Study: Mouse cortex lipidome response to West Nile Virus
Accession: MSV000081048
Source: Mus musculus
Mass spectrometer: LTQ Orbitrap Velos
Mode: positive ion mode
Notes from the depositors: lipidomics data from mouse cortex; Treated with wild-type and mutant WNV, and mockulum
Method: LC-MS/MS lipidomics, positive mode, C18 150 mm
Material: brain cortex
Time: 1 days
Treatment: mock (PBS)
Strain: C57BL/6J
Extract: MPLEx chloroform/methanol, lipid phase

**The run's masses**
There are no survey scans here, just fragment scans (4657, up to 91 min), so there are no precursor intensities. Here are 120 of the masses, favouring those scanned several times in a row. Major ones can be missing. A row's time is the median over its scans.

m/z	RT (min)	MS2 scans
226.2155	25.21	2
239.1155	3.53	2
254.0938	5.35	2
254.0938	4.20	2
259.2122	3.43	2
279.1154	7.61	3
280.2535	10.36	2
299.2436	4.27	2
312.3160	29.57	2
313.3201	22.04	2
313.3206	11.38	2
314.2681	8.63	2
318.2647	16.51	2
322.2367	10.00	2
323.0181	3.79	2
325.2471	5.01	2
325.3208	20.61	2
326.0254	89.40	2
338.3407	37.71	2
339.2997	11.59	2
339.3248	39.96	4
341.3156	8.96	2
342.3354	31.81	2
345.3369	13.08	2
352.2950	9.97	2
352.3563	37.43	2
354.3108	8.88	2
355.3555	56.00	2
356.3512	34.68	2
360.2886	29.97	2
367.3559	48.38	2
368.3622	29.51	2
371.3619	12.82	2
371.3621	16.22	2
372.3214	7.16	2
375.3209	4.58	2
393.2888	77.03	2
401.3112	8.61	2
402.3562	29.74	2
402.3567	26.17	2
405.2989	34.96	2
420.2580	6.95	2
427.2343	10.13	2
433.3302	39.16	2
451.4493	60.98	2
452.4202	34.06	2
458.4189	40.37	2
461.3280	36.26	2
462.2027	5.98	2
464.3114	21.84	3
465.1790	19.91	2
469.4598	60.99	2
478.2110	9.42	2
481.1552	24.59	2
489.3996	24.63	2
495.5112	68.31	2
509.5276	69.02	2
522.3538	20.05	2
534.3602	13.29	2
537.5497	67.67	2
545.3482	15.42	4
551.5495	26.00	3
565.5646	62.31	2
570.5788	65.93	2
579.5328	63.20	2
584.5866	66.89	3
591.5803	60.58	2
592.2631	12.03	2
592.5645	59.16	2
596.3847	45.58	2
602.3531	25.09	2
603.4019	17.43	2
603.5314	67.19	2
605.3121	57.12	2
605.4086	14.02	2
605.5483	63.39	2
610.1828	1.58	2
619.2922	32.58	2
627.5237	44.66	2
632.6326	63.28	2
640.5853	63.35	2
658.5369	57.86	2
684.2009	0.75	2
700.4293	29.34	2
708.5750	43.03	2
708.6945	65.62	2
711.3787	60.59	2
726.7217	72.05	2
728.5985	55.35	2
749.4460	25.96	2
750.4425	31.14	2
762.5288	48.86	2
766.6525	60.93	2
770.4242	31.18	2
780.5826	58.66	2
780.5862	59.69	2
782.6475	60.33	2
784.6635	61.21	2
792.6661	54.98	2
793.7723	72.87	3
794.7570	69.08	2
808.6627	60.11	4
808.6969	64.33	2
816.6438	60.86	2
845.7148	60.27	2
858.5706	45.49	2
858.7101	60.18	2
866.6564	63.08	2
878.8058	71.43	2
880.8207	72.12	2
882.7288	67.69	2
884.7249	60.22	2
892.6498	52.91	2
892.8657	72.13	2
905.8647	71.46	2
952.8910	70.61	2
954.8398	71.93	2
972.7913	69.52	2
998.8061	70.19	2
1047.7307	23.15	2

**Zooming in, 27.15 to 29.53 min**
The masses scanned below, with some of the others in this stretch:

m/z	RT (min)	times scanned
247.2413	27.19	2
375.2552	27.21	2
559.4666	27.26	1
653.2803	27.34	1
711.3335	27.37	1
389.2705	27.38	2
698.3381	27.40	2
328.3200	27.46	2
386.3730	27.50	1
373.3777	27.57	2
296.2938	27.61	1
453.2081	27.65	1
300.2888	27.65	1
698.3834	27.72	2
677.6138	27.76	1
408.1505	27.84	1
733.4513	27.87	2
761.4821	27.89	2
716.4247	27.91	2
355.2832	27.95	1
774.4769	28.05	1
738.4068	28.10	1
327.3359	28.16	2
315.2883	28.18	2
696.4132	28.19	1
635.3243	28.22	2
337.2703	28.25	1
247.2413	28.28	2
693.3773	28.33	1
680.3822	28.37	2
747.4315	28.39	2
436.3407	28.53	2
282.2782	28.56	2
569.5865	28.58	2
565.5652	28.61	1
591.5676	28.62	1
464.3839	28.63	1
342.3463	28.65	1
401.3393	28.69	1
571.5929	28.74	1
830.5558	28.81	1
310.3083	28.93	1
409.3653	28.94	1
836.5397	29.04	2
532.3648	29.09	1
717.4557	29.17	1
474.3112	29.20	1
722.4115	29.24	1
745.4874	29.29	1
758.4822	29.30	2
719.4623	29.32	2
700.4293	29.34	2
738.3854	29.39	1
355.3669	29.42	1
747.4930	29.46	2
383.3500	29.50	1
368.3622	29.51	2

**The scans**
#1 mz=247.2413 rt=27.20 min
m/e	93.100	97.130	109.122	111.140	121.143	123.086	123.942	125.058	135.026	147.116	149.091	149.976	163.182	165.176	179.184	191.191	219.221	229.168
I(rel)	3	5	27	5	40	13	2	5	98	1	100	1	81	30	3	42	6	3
Ion formula C18H31+; adduct and structure open. This scan alone may not settle the call. Much of the strong signal is not assigned to this ion.

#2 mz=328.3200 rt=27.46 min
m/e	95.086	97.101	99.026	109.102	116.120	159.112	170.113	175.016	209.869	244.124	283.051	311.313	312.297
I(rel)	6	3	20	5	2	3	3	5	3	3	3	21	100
Peaks explained: 109.102 C8H13+, 95.086 C7H11+. Ion formula probably C20H42NO2+. Much of the strong signal is not assigned to this ion.

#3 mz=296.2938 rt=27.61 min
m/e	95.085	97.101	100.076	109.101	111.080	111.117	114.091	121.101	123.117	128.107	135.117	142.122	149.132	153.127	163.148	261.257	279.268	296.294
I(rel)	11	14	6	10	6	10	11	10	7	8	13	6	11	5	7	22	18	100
Peaks explained: 279.268 C19H35O+, 261.257 C19H33+, 97.101 C7H13+. Ion formula C19H38NO+; adduct and structure open.

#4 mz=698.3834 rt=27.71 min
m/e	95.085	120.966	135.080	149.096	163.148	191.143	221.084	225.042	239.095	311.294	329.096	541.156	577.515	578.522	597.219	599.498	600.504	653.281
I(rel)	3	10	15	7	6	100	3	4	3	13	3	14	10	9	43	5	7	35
By mass alone: 163.148 C12H19+, 135.080 C9H11O+.

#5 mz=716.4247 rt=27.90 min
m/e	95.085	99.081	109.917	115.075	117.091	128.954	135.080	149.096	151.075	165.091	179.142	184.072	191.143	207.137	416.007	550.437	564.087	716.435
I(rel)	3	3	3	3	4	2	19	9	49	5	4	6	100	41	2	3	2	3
Fragment formulas: 191.143 C13H19O+, 151.075 C9H11O2+. Ion formula probably C42H58N3O7+.
Candidates for C42H57N3O7 [M+H]+, with the chance of each:
  Cc1cc(C(C)(C)C)c(O)c(C)c1Cn1c(=O)n(Cc2c(C)cc(C(C)(C)C)c(O)c2C)c(=O)n(Cc2c(C)c(O)c(C(C)(C)C)c(O)c2C)c1=O (in silico): 0.16
  other: 0.84

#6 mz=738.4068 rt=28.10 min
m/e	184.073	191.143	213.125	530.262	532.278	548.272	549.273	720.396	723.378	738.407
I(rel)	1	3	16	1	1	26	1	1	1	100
Ranked ion formulas (unconfirmed): C42H57N3NaO7+ 0.20.

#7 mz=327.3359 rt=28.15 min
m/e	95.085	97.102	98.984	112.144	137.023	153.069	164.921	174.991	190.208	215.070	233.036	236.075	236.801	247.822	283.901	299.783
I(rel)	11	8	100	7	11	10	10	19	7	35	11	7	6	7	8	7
By mass alone: 97.102 C7H13+, 95.085 C7H11+.

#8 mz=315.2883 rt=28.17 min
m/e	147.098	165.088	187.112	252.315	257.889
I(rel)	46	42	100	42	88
Ion formula probably C19H39O3+. This scan alone may not settle the call.

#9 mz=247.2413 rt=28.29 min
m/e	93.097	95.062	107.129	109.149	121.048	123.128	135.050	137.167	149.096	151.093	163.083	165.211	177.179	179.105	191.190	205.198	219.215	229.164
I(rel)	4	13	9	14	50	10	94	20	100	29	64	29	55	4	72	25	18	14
Ion formula C18H31+; adduct and structure open. This scan alone may not settle the call. Much of the strong signal is not assigned to this ion.

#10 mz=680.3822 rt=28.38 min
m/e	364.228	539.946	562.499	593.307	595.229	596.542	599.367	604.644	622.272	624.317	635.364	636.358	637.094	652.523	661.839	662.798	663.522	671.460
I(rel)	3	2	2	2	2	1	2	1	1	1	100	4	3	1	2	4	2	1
Ranked ion formulas (unconfirmed): C32H58NO14+ 0.25. Precursor loses CH3NO to 635.364.

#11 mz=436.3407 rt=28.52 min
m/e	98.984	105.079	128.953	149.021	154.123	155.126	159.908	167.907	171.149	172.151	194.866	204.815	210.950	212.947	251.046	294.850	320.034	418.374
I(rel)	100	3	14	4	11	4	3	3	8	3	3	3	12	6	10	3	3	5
Ion formula probably C26H46NO4+. This scan alone may not settle the call. Much of the strong signal is not assigned to this ion.

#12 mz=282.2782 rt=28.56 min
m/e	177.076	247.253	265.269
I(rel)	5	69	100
Ion formula C18H36NO+; adduct and structure open. Much of the strong signal is not assigned to this ion.

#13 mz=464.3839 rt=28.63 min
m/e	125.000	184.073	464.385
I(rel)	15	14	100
Assigned product ions: 184.073 C5H15NO4P+, 125.000 C2H6O4P+. Ion formula C25H55NO4P+; adduct and structure open.

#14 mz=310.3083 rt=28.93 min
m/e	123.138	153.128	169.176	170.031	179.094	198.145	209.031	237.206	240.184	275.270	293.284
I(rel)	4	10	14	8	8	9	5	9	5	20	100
Ranked ion formulas (unconfirmed): C20H40NO+ 0.61. If right, neutral C20H39NO, [M+H]+. If C20H40NO+: assigned product ions: 293.284 C20H37O+, 153.128 C10H17O+.

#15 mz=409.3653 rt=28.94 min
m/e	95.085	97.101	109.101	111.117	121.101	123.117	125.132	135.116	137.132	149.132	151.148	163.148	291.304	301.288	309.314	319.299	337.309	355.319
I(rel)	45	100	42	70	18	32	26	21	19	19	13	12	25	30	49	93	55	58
Assigned product ions: 319.299 C22H39O+, 97.101 C7H13+. Ion formula C26H49O3+; adduct and structure open.

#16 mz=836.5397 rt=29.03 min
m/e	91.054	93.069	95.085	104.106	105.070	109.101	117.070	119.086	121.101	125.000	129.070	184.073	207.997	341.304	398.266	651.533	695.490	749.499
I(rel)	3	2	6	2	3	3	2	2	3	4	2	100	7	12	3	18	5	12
Fragments: 695.490 C43H67O7+, 341.304 C21H41O3+, 184.073 C5H15NO4P+, 95.085 C7H11+. Probably PS 40:6, C46H78NO10P, as [M+H]+.

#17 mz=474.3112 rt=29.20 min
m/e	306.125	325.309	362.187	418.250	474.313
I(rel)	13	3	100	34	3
Fragment formulas: 418.250 C24H37NO3P+, 362.187 C20H29NO3P+, 306.125 C16H21NO3P+. Ion formula probably C28H45NO3P+. Class: Benzene and substituted derivatives.
Candidates for C28H44NO3P [M+H]+, with the chance of each:
  CC(C)(C)c1ccc(OP(N)(=O)Oc2ccc(C(C)(C)C)cc2C(C)(C)C)c(C(C)(C)C)c1 (in silico): 0.18
  other: 0.82

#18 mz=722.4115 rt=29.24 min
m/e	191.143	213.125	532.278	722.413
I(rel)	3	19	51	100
Fragments: 213.125 C13H18NaO+, 191.143 C13H19O+. Tentatively Antioxidant TH-1790, Cc1cc(C(C)(C)C)c(O)c(C)c1Cn1c(=O)n(Cc2c(C)cc(C(C)(C)C)c(O)c2C)c(=O)n(Cc2c(C)cc(C(C)(C)C)c(O)c2C)c1=O (C42H57N3O6, [M+Na]+). Class: Benzene and substituted derivatives.
Candidates for C42H57N3O6 [M+Na]+, with the chance of each:
  Antioxidant TH-1790, Cc1cc(C(C)(C)C)c(O)c(C)c1Cn1c(=O)n(Cc2c(C)cc(C(C)(C)C)c(O)c2C)c(=O)n(Cc2c(C)cc(C(C)(C)C)c(O)c2C)c1=O: 0.57
  CCc1cc(Cn2c(=O)n(Cc3cc(CC)c(O)c(C(C)(C)C)c3)c(=O)n(Cc3cc(CC)c(O)c(C(C)(C)C)c3)c2=O)cc(C(C)(C)C)c1O: 0.04
  CC(C)c1cc(Cn2c(=O)n(Cc3cc(C(C)C)c(O)c(C(C)C)c3)c(=O)n(Cc3cc(C(C)C)c(O)c(C(C)C)c3)c2=O)cc(C(C)C)c1O: 0.04
  other: 0.35

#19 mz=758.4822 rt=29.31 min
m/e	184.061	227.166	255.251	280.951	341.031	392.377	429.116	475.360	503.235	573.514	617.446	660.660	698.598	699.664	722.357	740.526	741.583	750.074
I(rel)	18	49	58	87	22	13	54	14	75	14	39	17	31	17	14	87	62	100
Ion formula probably C44H64N5O6+. Another ion of the same compound would help confirm this. Much of the strong signal is not assigned to this ion.

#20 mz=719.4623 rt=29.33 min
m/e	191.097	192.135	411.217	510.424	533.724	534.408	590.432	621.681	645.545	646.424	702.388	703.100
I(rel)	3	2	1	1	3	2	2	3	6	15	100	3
Ion formula probably C42H61N4O6+. What was isolated is the M+2 isotope of that ion.

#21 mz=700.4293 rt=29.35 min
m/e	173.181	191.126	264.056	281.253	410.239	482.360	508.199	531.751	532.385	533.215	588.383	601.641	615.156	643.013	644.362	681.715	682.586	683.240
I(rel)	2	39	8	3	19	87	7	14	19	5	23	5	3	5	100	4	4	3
Ion formula probably C42H58N3O6+. Class: Benzene and substituted derivatives. Another ion of the same compound would help confirm this.

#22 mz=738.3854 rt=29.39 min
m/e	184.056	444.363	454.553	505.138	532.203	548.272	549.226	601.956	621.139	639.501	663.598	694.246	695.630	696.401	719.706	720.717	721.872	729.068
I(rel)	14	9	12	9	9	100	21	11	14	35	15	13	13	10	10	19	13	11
Ion formula probably C42H57KN3O6+. Another ion of the same compound would help confirm this.

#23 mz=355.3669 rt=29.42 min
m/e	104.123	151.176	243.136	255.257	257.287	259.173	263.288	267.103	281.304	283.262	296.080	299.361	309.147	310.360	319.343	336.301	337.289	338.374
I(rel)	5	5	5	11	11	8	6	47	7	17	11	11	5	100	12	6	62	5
Reads as siloxane background ion. This scan alone may not settle the call.

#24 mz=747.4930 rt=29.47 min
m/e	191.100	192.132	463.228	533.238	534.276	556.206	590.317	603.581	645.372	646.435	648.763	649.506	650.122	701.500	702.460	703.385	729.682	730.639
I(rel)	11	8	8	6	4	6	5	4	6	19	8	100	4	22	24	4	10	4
Ion formula probably C41H73NaO8P+. This scan alone may not settle the call.

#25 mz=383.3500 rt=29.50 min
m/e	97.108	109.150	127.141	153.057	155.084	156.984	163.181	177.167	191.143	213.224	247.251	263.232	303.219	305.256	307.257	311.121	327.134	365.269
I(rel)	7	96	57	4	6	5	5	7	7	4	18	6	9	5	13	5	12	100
Ion formula probably C24H47O3+. This scan alone may not settle the call. Much of the strong signal is not assigned to this ion.

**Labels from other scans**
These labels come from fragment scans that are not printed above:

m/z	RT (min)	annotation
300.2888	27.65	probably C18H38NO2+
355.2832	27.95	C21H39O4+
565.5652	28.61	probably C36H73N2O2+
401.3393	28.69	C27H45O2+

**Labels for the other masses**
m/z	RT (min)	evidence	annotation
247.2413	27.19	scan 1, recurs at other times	probably C18H31+ (the spectrum may be mixed) (perhaps background, or a peak's tail)
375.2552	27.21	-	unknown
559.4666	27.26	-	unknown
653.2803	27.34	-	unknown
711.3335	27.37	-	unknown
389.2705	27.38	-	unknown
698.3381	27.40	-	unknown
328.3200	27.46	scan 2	tentatively C20H42NO2+ (the spectrum may be mixed)
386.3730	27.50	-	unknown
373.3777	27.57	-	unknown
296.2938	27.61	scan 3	C19H38NO+
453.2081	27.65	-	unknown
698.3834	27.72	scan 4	unknown
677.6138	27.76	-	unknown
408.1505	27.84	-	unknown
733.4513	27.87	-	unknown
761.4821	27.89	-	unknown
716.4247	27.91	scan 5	tentatively C42H58N3O7+
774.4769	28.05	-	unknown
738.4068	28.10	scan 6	unknown
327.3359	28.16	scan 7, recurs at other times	unknown (perhaps background, or a peak's tail)
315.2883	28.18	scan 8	tentatively C19H39O3+
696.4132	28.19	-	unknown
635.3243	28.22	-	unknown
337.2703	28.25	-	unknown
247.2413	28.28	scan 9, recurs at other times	probably C18H31+ (the spectrum may be mixed) (perhaps background, or a peak's tail)
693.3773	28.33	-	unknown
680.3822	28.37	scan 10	unknown
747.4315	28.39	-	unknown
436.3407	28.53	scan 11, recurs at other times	tentatively C26H46NO4+ (the spectrum may be mixed) (perhaps background, or a peak's tail)
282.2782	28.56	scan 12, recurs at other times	probably C18H36NO+ (the spectrum may be mixed) (perhaps background, or a peak's tail)
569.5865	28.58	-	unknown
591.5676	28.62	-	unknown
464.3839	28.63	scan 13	C25H55NO4P+
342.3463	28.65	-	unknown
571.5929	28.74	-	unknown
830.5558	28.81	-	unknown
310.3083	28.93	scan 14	unknown
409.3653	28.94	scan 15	C26H49O3+
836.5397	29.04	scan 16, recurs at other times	likely PS 40:6, C46H78NO10P [M+H]+ (perhaps background, or a peak's tail)
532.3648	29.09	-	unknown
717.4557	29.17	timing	probably [M+NH4]+ of the molecule that gives 722.4115 (tentatively Antioxidant TH-1790), usually a lab contaminant
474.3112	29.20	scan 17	tentatively C28H45NO3P+
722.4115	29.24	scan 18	tentatively Antioxidant TH-1790, C42H57N3O6 [M+Na]+, usually a lab contaminant
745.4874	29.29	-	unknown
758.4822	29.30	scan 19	tentatively C44H64N5O6+ (the spectrum may be mixed)
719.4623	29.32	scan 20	perhaps an isotope peak of C42H61N4O6+
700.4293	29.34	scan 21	tentatively C42H58N3O6+
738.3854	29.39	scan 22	tentatively C42H57KN3O6+
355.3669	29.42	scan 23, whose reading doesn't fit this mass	unknown
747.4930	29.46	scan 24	tentatively C41H73NaO8P+
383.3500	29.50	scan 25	tentatively C24H47O3+ (the spectrum may be mixed)
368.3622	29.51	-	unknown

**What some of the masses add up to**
- At 29.24 min, 2 masses probably come from one molecule, tentatively Antioxidant TH-1790 (C42H57N3O6), usually a lab contaminant: 722.4115 [M+Na]+ and 717.4557 [M+NH4]+.